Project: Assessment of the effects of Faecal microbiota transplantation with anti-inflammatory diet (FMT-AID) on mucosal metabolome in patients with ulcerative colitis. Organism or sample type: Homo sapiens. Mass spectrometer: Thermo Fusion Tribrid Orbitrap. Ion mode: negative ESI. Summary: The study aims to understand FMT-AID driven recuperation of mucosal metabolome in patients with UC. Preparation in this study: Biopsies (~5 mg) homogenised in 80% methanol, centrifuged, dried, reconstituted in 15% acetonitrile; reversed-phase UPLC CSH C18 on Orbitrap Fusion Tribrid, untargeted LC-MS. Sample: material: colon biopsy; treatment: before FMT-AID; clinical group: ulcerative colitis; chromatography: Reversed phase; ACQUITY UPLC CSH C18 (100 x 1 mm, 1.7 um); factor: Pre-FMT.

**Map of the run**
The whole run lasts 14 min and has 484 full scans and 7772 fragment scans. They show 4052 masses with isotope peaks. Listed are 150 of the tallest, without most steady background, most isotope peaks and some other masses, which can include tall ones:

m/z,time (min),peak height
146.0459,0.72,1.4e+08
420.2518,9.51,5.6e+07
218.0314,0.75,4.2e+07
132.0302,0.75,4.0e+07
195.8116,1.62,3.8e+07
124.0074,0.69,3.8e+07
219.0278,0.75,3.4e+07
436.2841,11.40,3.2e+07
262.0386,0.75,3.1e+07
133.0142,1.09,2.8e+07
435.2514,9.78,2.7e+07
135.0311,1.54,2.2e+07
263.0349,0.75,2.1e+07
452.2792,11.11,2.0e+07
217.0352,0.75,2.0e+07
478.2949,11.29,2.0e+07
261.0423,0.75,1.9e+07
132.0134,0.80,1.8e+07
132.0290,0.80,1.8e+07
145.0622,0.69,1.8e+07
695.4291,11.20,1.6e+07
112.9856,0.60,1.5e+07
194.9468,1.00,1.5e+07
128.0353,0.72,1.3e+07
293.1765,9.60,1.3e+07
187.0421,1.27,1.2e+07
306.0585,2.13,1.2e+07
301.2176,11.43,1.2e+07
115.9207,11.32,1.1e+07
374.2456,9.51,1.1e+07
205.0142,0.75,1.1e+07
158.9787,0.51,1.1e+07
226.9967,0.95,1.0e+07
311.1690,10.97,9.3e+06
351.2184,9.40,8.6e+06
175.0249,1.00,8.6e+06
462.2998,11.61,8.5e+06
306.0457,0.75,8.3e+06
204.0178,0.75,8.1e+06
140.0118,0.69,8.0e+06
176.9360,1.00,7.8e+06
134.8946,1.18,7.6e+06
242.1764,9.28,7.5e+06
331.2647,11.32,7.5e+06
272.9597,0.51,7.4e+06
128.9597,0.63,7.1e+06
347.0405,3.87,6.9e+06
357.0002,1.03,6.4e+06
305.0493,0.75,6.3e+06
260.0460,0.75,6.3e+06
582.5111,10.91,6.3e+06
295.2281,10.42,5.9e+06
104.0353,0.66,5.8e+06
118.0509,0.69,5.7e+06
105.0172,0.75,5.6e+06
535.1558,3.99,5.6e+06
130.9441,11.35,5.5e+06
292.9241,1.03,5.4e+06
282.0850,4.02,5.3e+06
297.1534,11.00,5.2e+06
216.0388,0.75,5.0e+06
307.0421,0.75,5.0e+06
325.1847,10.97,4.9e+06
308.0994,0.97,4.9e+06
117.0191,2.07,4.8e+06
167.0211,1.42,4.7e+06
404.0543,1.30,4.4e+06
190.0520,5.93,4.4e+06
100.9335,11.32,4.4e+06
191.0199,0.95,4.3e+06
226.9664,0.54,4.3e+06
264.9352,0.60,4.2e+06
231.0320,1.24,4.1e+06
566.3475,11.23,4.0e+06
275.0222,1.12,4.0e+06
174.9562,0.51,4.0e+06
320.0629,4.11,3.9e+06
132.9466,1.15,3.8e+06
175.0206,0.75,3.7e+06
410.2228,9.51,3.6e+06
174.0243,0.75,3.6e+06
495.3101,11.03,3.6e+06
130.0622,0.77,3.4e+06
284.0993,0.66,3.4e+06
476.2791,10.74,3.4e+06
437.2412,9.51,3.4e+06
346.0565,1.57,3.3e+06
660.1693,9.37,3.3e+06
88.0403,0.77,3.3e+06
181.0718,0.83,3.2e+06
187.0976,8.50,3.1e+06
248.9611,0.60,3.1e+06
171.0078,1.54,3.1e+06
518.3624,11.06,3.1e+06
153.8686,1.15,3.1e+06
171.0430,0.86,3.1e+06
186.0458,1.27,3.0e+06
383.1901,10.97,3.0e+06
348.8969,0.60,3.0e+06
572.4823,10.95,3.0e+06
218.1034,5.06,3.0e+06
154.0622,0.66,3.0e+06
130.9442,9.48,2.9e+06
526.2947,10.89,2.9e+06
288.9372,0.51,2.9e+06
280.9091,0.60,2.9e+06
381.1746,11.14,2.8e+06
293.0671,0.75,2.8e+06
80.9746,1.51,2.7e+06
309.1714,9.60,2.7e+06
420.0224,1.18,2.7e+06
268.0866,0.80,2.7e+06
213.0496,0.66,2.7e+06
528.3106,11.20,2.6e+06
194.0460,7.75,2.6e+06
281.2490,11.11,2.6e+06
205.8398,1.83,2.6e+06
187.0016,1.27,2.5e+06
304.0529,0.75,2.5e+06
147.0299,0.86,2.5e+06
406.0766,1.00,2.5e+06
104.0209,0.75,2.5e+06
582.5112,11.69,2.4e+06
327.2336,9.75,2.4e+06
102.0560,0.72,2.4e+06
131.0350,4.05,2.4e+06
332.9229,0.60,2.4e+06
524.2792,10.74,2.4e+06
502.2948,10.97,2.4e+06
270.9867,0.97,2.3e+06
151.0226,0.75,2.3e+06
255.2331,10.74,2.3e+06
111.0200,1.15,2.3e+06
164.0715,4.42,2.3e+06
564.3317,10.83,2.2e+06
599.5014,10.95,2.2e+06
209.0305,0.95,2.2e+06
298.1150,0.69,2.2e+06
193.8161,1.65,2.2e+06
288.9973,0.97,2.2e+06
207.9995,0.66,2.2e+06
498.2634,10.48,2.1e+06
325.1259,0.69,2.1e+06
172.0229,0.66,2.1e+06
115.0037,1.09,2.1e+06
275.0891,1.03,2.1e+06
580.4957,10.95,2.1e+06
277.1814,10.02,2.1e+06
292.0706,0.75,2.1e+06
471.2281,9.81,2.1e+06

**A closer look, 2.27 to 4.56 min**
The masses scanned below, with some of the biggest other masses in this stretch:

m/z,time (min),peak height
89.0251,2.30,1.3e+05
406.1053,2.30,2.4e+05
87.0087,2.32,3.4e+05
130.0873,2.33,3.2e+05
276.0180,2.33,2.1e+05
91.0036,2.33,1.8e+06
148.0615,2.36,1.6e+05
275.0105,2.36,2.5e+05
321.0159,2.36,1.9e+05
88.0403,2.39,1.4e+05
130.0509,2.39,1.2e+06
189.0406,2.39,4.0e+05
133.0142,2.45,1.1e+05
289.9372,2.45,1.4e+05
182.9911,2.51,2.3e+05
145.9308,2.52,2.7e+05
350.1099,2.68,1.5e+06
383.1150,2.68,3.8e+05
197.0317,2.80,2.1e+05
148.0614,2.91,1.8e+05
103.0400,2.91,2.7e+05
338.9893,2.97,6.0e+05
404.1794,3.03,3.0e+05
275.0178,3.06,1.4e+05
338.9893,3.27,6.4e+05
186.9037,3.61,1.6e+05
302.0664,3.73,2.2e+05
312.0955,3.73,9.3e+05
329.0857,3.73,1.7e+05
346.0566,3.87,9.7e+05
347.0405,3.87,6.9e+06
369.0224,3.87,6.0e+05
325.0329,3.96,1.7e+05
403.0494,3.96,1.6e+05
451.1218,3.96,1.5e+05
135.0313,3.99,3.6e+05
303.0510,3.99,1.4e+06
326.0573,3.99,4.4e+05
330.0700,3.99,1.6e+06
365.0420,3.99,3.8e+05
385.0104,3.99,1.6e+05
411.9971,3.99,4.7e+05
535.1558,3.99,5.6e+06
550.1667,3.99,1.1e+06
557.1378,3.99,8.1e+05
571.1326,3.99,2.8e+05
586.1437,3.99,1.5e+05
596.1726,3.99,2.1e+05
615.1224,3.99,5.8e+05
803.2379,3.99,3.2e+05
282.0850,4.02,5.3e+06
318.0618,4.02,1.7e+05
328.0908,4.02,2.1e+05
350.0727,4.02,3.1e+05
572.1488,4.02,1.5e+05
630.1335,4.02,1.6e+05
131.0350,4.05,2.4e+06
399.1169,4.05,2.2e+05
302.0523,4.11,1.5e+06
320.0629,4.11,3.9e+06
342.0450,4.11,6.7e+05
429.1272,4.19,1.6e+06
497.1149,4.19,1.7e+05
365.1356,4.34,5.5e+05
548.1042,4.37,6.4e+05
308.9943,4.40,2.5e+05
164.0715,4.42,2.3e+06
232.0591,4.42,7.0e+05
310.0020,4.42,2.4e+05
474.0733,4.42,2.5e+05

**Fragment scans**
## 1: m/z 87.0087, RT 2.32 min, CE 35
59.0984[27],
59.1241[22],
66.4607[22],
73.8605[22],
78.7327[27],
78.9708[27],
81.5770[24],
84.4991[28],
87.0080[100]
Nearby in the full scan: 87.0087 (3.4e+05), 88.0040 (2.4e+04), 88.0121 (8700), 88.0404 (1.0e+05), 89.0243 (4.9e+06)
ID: Best ion formula, uncertain: C3H3O3-. This scan alone may not settle the call. Much of the strong signal is not assigned to this ion.

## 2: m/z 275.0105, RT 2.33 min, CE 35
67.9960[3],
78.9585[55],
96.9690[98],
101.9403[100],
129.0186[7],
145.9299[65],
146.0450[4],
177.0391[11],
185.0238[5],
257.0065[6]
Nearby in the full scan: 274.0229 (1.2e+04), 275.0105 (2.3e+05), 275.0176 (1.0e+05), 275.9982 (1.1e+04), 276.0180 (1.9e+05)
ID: Likely inorganic or metal-containing ion. Estimated probability 0.80.

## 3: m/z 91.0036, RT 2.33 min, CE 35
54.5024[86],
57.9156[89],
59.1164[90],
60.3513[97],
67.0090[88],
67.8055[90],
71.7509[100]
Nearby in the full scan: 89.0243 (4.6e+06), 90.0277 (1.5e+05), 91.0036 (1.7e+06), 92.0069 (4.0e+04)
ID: Best ion formula, uncertain: C2H3O4-. This scan alone may not settle the call. Much of the strong signal is not assigned to this ion.

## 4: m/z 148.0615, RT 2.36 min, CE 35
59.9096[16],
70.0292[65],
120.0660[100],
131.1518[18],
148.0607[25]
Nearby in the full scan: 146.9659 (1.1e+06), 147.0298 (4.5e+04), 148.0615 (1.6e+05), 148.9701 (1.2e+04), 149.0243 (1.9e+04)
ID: Best ion formula, uncertain: C5H10NO4-. Estimated probability 0.81.
Annotated peaks:
- 70.0292 = C3H4NO- (loss of C2H6O3)
- 120.0660 = C4H10NO3- (loss of CO)
- 148.0607 = C5H10NO4- (precursor)

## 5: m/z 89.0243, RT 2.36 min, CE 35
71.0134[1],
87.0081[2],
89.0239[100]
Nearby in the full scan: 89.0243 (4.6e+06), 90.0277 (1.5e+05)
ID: [M-H]- of C3H6O3, probably Lactic acid, CC(O)C(=O)O.

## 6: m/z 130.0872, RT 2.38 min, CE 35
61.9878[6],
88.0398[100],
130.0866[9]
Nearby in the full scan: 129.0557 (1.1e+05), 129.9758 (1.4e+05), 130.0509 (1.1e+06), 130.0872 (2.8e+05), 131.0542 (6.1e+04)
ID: Likely formula C6H13NO2 ([M-H]-, ion C6H12NO2-). This scan alone may not settle the call. Estimated probability 0.83. The spectrum may be mixed.
Annotated peaks:
- 88.0398 = C3H6NO2- (loss of C3H6)
- 130.0866 = C6H12NO2- (precursor)

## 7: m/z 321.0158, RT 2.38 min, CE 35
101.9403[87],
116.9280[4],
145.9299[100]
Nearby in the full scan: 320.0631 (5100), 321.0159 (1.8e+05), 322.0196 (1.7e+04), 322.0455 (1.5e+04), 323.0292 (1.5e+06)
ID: Likely inorganic or metal-containing ion. Estimated probability 0.80.

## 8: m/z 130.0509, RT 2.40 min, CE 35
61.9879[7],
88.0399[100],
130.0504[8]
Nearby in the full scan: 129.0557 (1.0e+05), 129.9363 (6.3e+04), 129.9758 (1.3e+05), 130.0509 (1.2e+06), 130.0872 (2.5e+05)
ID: [M-H]- of C5H9NO3, probably N-acetylalanine, CC(=O)NC(C)C(=O)O. Estimated probability 0.78.
Candidates for C5H9NO3 [M-H]-, with the chance of each:
- 78% N-acetylalanine, CC(=O)NC(C)C(=O)O
- 22% not listed
Annotated peaks:
- 88.0399 = C3H6NO2- (loss of C2H2O)
- 130.0504 = C5H8NO3- (precursor)

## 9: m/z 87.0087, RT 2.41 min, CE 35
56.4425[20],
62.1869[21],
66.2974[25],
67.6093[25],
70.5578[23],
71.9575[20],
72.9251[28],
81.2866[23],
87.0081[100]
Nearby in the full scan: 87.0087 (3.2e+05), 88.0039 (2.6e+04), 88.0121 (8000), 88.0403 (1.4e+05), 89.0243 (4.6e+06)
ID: Best ion formula, uncertain: C3H3O3-. This scan alone may not settle the call. Much of the strong signal is not assigned to this ion.

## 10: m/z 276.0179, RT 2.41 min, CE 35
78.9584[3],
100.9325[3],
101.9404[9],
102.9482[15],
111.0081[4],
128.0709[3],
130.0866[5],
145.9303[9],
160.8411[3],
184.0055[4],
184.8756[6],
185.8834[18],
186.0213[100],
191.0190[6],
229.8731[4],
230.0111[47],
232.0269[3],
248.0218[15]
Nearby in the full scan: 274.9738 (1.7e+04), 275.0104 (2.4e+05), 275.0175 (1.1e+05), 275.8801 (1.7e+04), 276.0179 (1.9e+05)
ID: Losses from the precursor: CO to 248.0218, CH2O2 to 230.0111. No confident formula. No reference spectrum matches.

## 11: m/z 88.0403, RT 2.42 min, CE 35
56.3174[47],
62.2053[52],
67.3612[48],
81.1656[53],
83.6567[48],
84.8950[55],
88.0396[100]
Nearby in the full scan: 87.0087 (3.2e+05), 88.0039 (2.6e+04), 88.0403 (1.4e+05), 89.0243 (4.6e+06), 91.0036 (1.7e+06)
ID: Elutes with scan 8, which has this ion among its fragments, so it may be a piece formed before the scan. Without that clue: Ion formula C3H6NO2-; adduct and structure open. Possibly formed in the source. Much of the strong signal is not assigned to this ion.

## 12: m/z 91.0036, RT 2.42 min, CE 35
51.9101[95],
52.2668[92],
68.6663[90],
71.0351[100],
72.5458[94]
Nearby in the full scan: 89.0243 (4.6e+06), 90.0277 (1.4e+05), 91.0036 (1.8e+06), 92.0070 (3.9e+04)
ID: Best ion formula, uncertain: C2H3O4-. This scan alone may not settle the call. Much of the strong signal is not assigned to this ion.

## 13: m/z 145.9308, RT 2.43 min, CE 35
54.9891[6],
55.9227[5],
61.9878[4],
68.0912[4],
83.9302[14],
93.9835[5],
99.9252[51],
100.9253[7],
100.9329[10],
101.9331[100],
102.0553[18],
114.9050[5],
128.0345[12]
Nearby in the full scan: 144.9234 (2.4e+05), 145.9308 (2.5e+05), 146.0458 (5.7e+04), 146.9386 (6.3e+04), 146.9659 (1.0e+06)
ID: Likely inorganic or metal-containing ion. Estimated probability 0.80.

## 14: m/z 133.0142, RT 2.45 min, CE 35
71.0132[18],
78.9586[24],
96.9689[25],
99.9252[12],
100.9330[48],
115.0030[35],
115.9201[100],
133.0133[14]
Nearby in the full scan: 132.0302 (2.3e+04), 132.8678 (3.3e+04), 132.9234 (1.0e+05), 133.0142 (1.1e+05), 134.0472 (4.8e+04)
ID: Best ion formula, uncertain: C4H5O5-. This spectrum alone may not be enough to confirm it. Much of the strong signal is not assigned to this ion. The spectrum may be mixed.

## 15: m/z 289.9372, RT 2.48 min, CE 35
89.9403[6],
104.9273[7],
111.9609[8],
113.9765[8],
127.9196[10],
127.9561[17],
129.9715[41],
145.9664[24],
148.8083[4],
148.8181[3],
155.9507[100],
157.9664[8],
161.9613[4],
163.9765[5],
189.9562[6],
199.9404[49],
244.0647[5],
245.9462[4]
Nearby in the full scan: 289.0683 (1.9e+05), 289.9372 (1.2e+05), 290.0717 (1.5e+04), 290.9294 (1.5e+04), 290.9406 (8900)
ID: Likely inorganic or metal-containing ion. Estimated probability 0.80.

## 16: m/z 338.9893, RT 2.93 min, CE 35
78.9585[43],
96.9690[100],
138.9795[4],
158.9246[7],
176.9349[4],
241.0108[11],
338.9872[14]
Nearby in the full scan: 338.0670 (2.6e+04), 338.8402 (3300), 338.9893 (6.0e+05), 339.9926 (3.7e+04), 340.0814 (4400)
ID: Likely formula C6H14O12P2 ([M-H]-, ion C6H13O12P2-). Estimated probability 0.99.
Annotated peaks:
- 78.9585 = O3P-
- 96.9690 = H2O4P-
- 241.0108 = C6H10O8P- (loss of H3PO4)
- 338.9872 = C6H13O12P2- (precursor)

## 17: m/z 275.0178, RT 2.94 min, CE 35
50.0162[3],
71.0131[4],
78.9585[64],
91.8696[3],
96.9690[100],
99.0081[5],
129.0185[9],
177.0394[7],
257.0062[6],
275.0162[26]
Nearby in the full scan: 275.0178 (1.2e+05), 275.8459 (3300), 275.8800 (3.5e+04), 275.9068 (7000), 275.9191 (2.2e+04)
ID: Neutral formula C6H13O10P ([M-H]-); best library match 6-phosphogluconic acid, SMILES O=C(O)C(O)C(O)C(O)C(O)COP(=O)(O)O. No standard was run, so an isomer is possible.
Annotated peaks:
- 71.0131 = C3H3O2-
- 78.9585 = O3P- metaphosphate
- 96.9690 = H2O4P- dihydrogen phosphate
- 99.0081 = C4H3O3-
- 129.0185 = C5H5O4-
- 177.0394 = C6H9O6- (loss of H3PO4)
- 257.0062 = C6H10O9P- (loss of H2O)
- 275.0162 = C6H12O10P- (precursor)

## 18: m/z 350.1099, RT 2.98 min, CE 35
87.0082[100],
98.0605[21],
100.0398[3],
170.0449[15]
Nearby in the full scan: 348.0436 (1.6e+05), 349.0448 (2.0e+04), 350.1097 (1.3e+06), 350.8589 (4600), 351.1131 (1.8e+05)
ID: Likely formula C13H21NO10 ([M-H]-, ion C13H20NO10-). Estimated probability 0.96. Class: Organooxygen compounds.
Candidates for C13H21NO10 [M-H]-, with the chance of each:
- 47% N-Acetyl-9-O-acetylneuraminic acid, CC(=O)NC1C(O)CC(O)(C(=O)O)OC1C(O)C(O)COC(C)=O
- 10% 7-O-Acetyl-N-acetylneuraminic acid, CC(=O)NC1C(O)CC(O)(C(=O)O)OC1C(OC(C)=O)C(O)CO
- 5% CC(=O)NC(C(O)CC(=O)C(=O)O)C(O)C(O)C(O)COC(C)=O
- 4% CC(=O)NC1C(O)CC(O)(C(=O)O)OC1C(O)C(CO)OC(C)=O
- 3% CC(=O)NC1C(OC(C)=O)CC(O)(C(=O)O)OC1C(O)C(O)CO
- 31% not listed
Annotated peaks:
- 87.0082 = C3H3O3-
- 98.0605 = C5H8NO-
- 170.0449 = C7H8NO4-

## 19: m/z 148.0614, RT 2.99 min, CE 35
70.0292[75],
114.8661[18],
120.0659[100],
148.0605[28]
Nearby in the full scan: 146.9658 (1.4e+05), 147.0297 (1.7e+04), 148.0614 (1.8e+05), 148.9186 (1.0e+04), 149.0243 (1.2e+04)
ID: Ion formula C5H10NO4-; adduct and structure open. Estimated probability 0.91.
Annotated peaks:
- 70.0292 = C3H4NO- (loss of C2H6O3)
- 120.0659 = C4H10NO3- (loss of CO)
- 148.0605 = C5H10NO4- (precursor)

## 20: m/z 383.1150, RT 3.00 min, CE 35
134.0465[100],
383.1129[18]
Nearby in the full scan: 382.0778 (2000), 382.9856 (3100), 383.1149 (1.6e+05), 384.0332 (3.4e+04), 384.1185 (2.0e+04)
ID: S-adenosylhomocysteine, C14H20N6O5S, [M-H]-, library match (level 2). SMILES Nc1ncnc2c1ncn2C1OC(CSCCC(N)C(=O)O)C(O)C1O.
Annotated peaks:
- 134.0465 = C5H4N5- deprotonated adenine
- 383.1129 = C14H19N6O5S- (precursor)

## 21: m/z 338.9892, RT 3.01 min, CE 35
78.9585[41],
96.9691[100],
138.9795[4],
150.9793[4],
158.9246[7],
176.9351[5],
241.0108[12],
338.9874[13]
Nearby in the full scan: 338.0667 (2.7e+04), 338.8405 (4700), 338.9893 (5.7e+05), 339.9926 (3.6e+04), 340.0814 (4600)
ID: Likely formula C6H14O12P2 ([M-H]-, ion C6H13O12P2-). Estimated probability 0.99.
Annotated peaks:
- 78.9585 = O3P-
- 96.9691 = H2O4P-
- 241.0108 = C6H10O8P- (loss of H3PO4)
- 338.9874 = C6H13O12P2- (precursor)

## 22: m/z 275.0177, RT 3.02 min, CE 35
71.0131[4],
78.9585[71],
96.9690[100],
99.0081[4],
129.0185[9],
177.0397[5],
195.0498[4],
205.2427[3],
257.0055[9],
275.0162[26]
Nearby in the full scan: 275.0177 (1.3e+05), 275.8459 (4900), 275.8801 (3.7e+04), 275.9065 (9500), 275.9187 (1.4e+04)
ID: Putatively 6-phosphogluconic acid (C6H13O10P, [M-H]-): O=C(O)C(O)C(O)C(O)C(O)COP(=O)(O)O.
Annotated peaks:
- 71.0131 = C3H3O2-
- 78.9585 = O3P- metaphosphate
- 96.9690 = H2O4P- dihydrogen phosphate
- 99.0081 = C4H3O3-
- 129.0185 = C5H5O4-
- 177.0397 = C6H9O6- (loss of H3PO4)
- 195.0498 = C6H11O7- (loss of HPO3)
- 257.0055 = C6H10O9P- (loss of H2O)
- 275.0162 = C6H12O10P- (precursor)

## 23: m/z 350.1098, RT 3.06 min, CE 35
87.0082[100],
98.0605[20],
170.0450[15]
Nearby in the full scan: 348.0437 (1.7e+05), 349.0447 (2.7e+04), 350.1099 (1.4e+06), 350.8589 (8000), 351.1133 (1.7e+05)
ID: Likely formula C13H21NO10 ([M-H]-, ion C13H20NO10-). Estimated probability 0.96. Class: Organooxygen compounds.
Candidates for C13H21NO10 [M-H]-, with the chance of each:
- 47% N-Acetyl-9-O-acetylneuraminic acid, CC(=O)NC1C(O)CC(O)(C(=O)O)OC1C(O)C(O)COC(C)=O
- 10% 7-O-Acetyl-N-acetylneuraminic acid, CC(=O)NC1C(O)CC(O)(C(=O)O)OC1C(OC(C)=O)C(O)CO
- 5% CC(=O)NC(C(O)CC(=O)C(=O)O)C(O)C(O)C(O)COC(C)=O
- 4% CC(=O)NC1C(O)CC(O)(C(=O)O)OC1C(O)C(CO)OC(C)=O
- 3% CC(=O)NC1C(OC(C)=O)CC(O)(C(=O)O)OC1C(O)C(O)CO
- 31% not listed
Annotated peaks:
- 87.0082 = C3H3O3-
- 98.0605 = C5H8NO-
- 170.0450 = C7H8NO4-

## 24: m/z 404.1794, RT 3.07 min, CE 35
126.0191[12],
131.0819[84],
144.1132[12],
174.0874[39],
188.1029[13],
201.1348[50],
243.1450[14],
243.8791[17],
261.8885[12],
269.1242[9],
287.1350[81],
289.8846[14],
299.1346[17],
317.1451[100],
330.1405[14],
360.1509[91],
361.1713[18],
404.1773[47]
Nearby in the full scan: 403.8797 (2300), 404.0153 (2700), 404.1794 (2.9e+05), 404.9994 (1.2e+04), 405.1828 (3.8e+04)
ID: Ion formula C15H26N5O8-; adduct and structure open. Estimated probability 1.00.
Annotated peaks:
- 126.0191 = C5H4NO3-
- 131.0819 = C5H11N2O2-
- 144.1132 = C6H14N3O-
- 174.0874 = C6H12N3O3-
- 188.1029 = C7H14N3O3-
- 201.1348 = C8H17N4O2-
- 243.1450 = C10H19N4O3-
- 269.1242 = C11H17N4O4-
- 287.1350 = C11H19N4O5-
- 299.1346 = C12H19N4O5-
- 317.1451 = C12H21N4O6- (loss of C3H5NO2)
- 330.1405 = C12H20N5O6- (loss of C3H6O2)
- 360.1509 = C13H22N5O7- (loss of C2H4O)
- 361.1713 = C14H25N4O7- (loss of HNCO)
- 404.1773 = C15H26N5O8- (precursor)

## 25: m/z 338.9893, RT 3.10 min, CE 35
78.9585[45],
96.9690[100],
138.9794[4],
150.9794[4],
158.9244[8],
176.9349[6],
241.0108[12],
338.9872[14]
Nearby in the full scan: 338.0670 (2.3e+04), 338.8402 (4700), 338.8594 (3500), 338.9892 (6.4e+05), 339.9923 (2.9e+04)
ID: Likely formula C6H14O12P2 ([M-H]-, ion C6H13O12P2-). Estimated probability 0.99.
Annotated peaks:
- 78.9585 = O3P-
- 96.9690 = H2O4P-
- 150.9794 = C3H4O5P-
- 241.0108 = C6H10O8P- (loss of H3PO4)
- 338.9872 = C6H13O12P2- (precursor)

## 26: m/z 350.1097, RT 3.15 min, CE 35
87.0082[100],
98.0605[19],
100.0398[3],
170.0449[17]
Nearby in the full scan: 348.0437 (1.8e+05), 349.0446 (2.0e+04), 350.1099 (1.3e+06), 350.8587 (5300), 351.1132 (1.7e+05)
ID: Likely formula C13H21NO10 ([M-H]-, ion C13H20NO10-). Estimated probability 0.96. Class: Organooxygen compounds.
Candidates for C13H21NO10 [M-H]-, with the chance of each:
- 47% N-Acetyl-9-O-acetylneuraminic acid, CC(=O)NC1C(O)CC(O)(C(=O)O)OC1C(O)C(O)COC(C)=O
- 10% 7-O-Acetyl-N-acetylneuraminic acid, CC(=O)NC1C(O)CC(O)(C(=O)O)OC1C(OC(C)=O)C(O)CO
- 5% CC(=O)NC(C(O)CC(=O)C(=O)O)C(O)C(O)C(O)COC(C)=O
- 4% CC(=O)NC1C(O)CC(O)(C(=O)O)OC1C(O)C(CO)OC(C)=O
- 3% CC(=O)NC1C(OC(C)=O)CC(O)(C(=O)O)OC1C(O)C(O)CO
- 31% not listed
Annotated peaks:
- 87.0082 = C3H3O3-
- 98.0605 = C5H8NO-
- 170.0449 = C7H8NO4-

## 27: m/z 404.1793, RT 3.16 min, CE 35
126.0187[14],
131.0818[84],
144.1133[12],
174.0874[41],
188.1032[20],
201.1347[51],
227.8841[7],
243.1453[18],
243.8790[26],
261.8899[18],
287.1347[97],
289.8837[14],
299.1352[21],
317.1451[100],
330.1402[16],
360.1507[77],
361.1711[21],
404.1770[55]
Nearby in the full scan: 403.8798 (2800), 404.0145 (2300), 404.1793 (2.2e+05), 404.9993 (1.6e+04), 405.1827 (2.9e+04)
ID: Ion formula C15H26N5O8-; adduct and structure open. Estimated probability 1.00.
Annotated peaks:
- 126.0187 = C5H4NO3-
- 131.0818 = C5H11N2O2-
- 144.1133 = C6H14N3O-
- 174.0874 = C6H12N3O3-
- 188.1032 = C7H14N3O3-
- 201.1347 = C8H17N4O2-
- 243.1453 = C10H19N4O3-
- 287.1347 = C11H19N4O5-
- 299.1352 = C12H19N4O5-
- 317.1451 = C12H21N4O6- (loss of C3H5NO2)
- 330.1402 = C12H20N5O6- (loss of C3H6O2)
- 360.1507 = C13H22N5O7- (loss of C2H4O)
- 361.1711 = C14H25N4O7- (loss of HNCO)
- 404.1770 = C15H26N5O8- (precursor)

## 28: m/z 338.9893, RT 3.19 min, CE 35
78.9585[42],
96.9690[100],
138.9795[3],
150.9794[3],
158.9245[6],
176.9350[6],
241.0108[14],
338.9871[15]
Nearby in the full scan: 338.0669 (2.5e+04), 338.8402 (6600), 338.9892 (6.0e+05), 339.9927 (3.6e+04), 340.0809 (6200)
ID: Likely formula C6H14O12P2 ([M-H]-, ion C6H13O12P2-). Estimated probability 0.99.
Annotated peaks:
- 78.9585 = O3P-
- 96.9690 = H2O4P-
- 241.0108 = C6H10O8P- (loss of H3PO4)
- 338.9871 = C6H13O12P2- (precursor)

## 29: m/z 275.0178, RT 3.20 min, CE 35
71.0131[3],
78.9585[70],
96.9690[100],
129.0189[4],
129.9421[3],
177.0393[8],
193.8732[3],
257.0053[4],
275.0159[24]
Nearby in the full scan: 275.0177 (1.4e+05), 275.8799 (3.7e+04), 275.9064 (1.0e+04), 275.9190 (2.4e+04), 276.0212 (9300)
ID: C6H13O10P, seen as [M-H]-. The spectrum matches 6-phosphogluconic acid, O=C(O)C(O)C(O)C(O)C(O)COP(=O)(O)O (MSI level 2).
Annotated peaks:
- 78.9585 = O3P- metaphosphate
- 96.9690 = H2O4P- dihydrogen phosphate
- 129.0189 = C5H5O4-
- 177.0393 = C6H9O6- (loss of H3PO4)
- 257.0053 = C6H10O9P- (loss of H2O)
- 275.0159 = C6H12O10P- (precursor)

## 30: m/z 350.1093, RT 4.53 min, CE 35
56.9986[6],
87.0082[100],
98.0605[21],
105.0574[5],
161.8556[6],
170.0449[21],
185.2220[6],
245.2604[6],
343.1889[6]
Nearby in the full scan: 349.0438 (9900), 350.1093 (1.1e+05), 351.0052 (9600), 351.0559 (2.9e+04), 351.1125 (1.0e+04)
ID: Likely formula C13H21NO10 ([M-H]-, ion C13H20NO10-). Estimated probability 0.93.
Candidates for C13H21NO10 [M-H]-, with the chance of each:
- 47% N-Acetyl-9-O-acetylneuraminic acid, CC(=O)NC1C(O)CC(O)(C(=O)O)OC1C(O)C(O)COC(C)=O
- 10% 7-O-Acetyl-N-acetylneuraminic acid, CC(=O)NC1C(O)CC(O)(C(=O)O)OC1C(OC(C)=O)C(O)CO
- 5% CC(=O)NC(C(O)CC(=O)C(=O)O)C(O)C(O)C(O)COC(C)=O
- 4% CC(=O)NC1C(O)CC(O)(C(=O)O)OC1C(O)C(CO)OC(C)=O
- 3% CC(=O)NC1C(OC(C)=O)CC(O)(C(=O)O)OC1C(O)C(O)CO
- 31% not listed
Annotated peaks:
- 56.9986 = C2HO2-
- 87.0082 = C3H3O3-
- 98.0605 = C5H8NO-
- 170.0449 = C7H8NO4-

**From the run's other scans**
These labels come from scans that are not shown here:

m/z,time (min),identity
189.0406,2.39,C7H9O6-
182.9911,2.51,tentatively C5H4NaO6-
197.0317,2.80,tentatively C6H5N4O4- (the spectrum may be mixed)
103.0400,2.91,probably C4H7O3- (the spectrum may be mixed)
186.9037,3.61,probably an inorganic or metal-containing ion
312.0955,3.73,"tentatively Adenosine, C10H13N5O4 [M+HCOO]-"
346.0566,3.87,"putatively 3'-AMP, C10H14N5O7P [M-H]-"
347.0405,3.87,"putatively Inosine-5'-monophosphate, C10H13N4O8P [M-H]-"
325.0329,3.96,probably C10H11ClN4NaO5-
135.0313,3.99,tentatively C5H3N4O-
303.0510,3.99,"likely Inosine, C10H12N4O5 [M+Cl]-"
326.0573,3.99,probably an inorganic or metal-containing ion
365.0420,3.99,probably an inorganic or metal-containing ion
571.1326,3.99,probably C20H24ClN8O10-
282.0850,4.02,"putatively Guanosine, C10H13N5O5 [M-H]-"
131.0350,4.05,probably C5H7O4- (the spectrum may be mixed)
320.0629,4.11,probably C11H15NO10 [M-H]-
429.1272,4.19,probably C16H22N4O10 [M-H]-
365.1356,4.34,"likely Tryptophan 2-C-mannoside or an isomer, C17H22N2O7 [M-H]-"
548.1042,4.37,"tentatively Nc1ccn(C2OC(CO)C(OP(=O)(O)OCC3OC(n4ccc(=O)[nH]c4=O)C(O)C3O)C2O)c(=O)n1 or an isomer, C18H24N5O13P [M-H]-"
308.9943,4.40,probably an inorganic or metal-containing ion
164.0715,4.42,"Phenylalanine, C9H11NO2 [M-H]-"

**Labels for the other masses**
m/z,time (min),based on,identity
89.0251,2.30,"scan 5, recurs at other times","likely Lactic acid, C3H6O3 [M-H]- (perhaps background, or a peak's tail)"
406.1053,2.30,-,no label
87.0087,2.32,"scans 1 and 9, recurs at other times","tentatively C3H3O3- (the spectrum may be mixed) (perhaps background, or a peak's tail)"
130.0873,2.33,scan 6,probably C6H13NO2 [M-H]- (the spectrum may be mixed)
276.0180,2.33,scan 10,no label
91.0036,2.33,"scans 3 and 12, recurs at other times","tentatively C2H3O4- (the spectrum may be mixed) (perhaps background, or a peak's tail)"
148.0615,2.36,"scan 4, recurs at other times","tentatively C5H10NO4- (perhaps background, or a peak's tail)"
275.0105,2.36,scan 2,probably an inorganic or metal-containing ion
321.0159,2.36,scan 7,probably an inorganic or metal-containing ion
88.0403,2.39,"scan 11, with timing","C3H6NO2-, probably an in-source fragment of the molecule that gives 130.0509 (likely N-acetylalanine)"
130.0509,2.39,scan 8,"likely N-acetylalanine, C5H9NO3 [M-H]-"
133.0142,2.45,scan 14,tentatively C4H5O5- (the spectrum may be mixed)
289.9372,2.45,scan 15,probably an inorganic or metal-containing ion
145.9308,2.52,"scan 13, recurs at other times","probably an inorganic or metal-containing ion (perhaps background, or a peak's tail)"
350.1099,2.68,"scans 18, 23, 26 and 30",probably C13H21NO10 [M-H]-
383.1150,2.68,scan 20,"putatively S-adenosylhomocysteine, C14H20N6O5S [M-H]-"
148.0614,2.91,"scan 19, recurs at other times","C5H10NO4- (perhaps background, or a peak's tail)"
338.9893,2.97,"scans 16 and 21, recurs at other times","probably C6H14O12P2 [M-H]- (perhaps background, or a peak's tail)"
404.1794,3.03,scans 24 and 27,C15H26N5O8-
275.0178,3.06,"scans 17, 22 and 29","putatively 6-phosphogluconic acid, C6H13O10P [M-H]-"
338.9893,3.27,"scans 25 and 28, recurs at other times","probably C6H14O12P2 [M-H]- (perhaps background, or a peak's tail)"
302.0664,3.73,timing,probably [M+Cl]- of the molecule that gives 312.0955 (tentatively Adenosine)
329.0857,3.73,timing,probably [M+NO3]- of the molecule that gives 312.0955 (tentatively Adenosine)
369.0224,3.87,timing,probably [M+Na-2H]- of the molecule that gives 347.0405 (putatively Inosine-5'-monophosphate)
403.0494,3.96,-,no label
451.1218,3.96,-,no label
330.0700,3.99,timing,probably [M+NO3]- of the molecule that gives 303.0510 (likely Inosine)
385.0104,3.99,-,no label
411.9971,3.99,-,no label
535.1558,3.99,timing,probably [2M-H]- of the molecule that gives 303.0510 (likely Inosine)
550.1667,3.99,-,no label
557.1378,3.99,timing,probably [2M+Na-2H]- of the molecule that gives 303.0510 (likely Inosine)
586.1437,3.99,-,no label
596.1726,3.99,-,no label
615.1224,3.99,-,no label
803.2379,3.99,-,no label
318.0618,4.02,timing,probably [M+Cl]- of the molecule that gives 282.0850 (putatively Guanosine)
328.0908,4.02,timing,probably [M+HCOO]- of the molecule that gives 282.0850 (putatively Guanosine)
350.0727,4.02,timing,probably [M-H+HCOONa]- of the molecule that gives 282.0850 (putatively Guanosine)
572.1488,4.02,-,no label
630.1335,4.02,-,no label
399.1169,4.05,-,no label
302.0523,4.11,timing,probably [M-H-H2O]- of the molecule that gives 320.0629 (C11H15NO10)
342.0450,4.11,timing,probably [M+Na-2H]- of the molecule that gives 320.0629 (C11H15NO10)
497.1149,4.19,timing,probably [M-H+HCOONa]- of the molecule that gives 429.1272 (C16H22N4O10)
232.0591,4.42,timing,probably [M-H+HCOONa]- of the molecule that gives 164.0715 (Phenylalanine)
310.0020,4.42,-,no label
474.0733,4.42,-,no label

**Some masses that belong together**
- At 2.39 min, 2 masses probably come from one molecule, likely N-acetylalanine (C5H9NO3): 130.0509 [M-H]- and 88.0403 fragment.
- At 3.73 min, 3 masses probably come from one molecule, tentatively Adenosine (C10H13N5O4): 312.0955 [M+HCOO]-, 302.0664 [M+Cl]- and 329.0857 [M+NO3]-.
- At 3.87 min, 2 masses probably come from one molecule, putatively Inosine-5'-monophosphate (C10H13N4O8P): 347.0405 [M-H]- and 369.0224 [M+Na-2H]-.
- At 3.99 min, 4 masses probably come from one molecule, likely Inosine (C10H12N4O5): 303.0510 [M+Cl]-, 330.0700 [M+NO3]-, 535.1558 [2M-H]- and 557.1378 [2M+Na-2H]-.
- At 4.02 min, 4 masses probably come from one molecule, putatively Guanosine (C10H13N5O5): 282.0850 [M-H]-, 328.0908 [M+HCOO]-, 318.0618 [M+Cl]- and 350.0727 [M-H+HCOONa]-.
- At 4.11 min, 3 masses probably come from one molecule, C11H15NO10: 320.0629 [M-H]-, 342.0450 [M+Na-2H]- and 302.0523 [M-H-H2O]-.
- At 4.19 min, 2 masses probably come from one molecule, C16H22N4O10: 429.1272 [M-H]- and 497.1149 [M-H+HCOONa]-.
- At 4.42 min, 2 masses probably come from one molecule, Phenylalanine (C9H11NO2): 164.0715 [M-H]- and 232.0591 [M-H+HCOONa]-.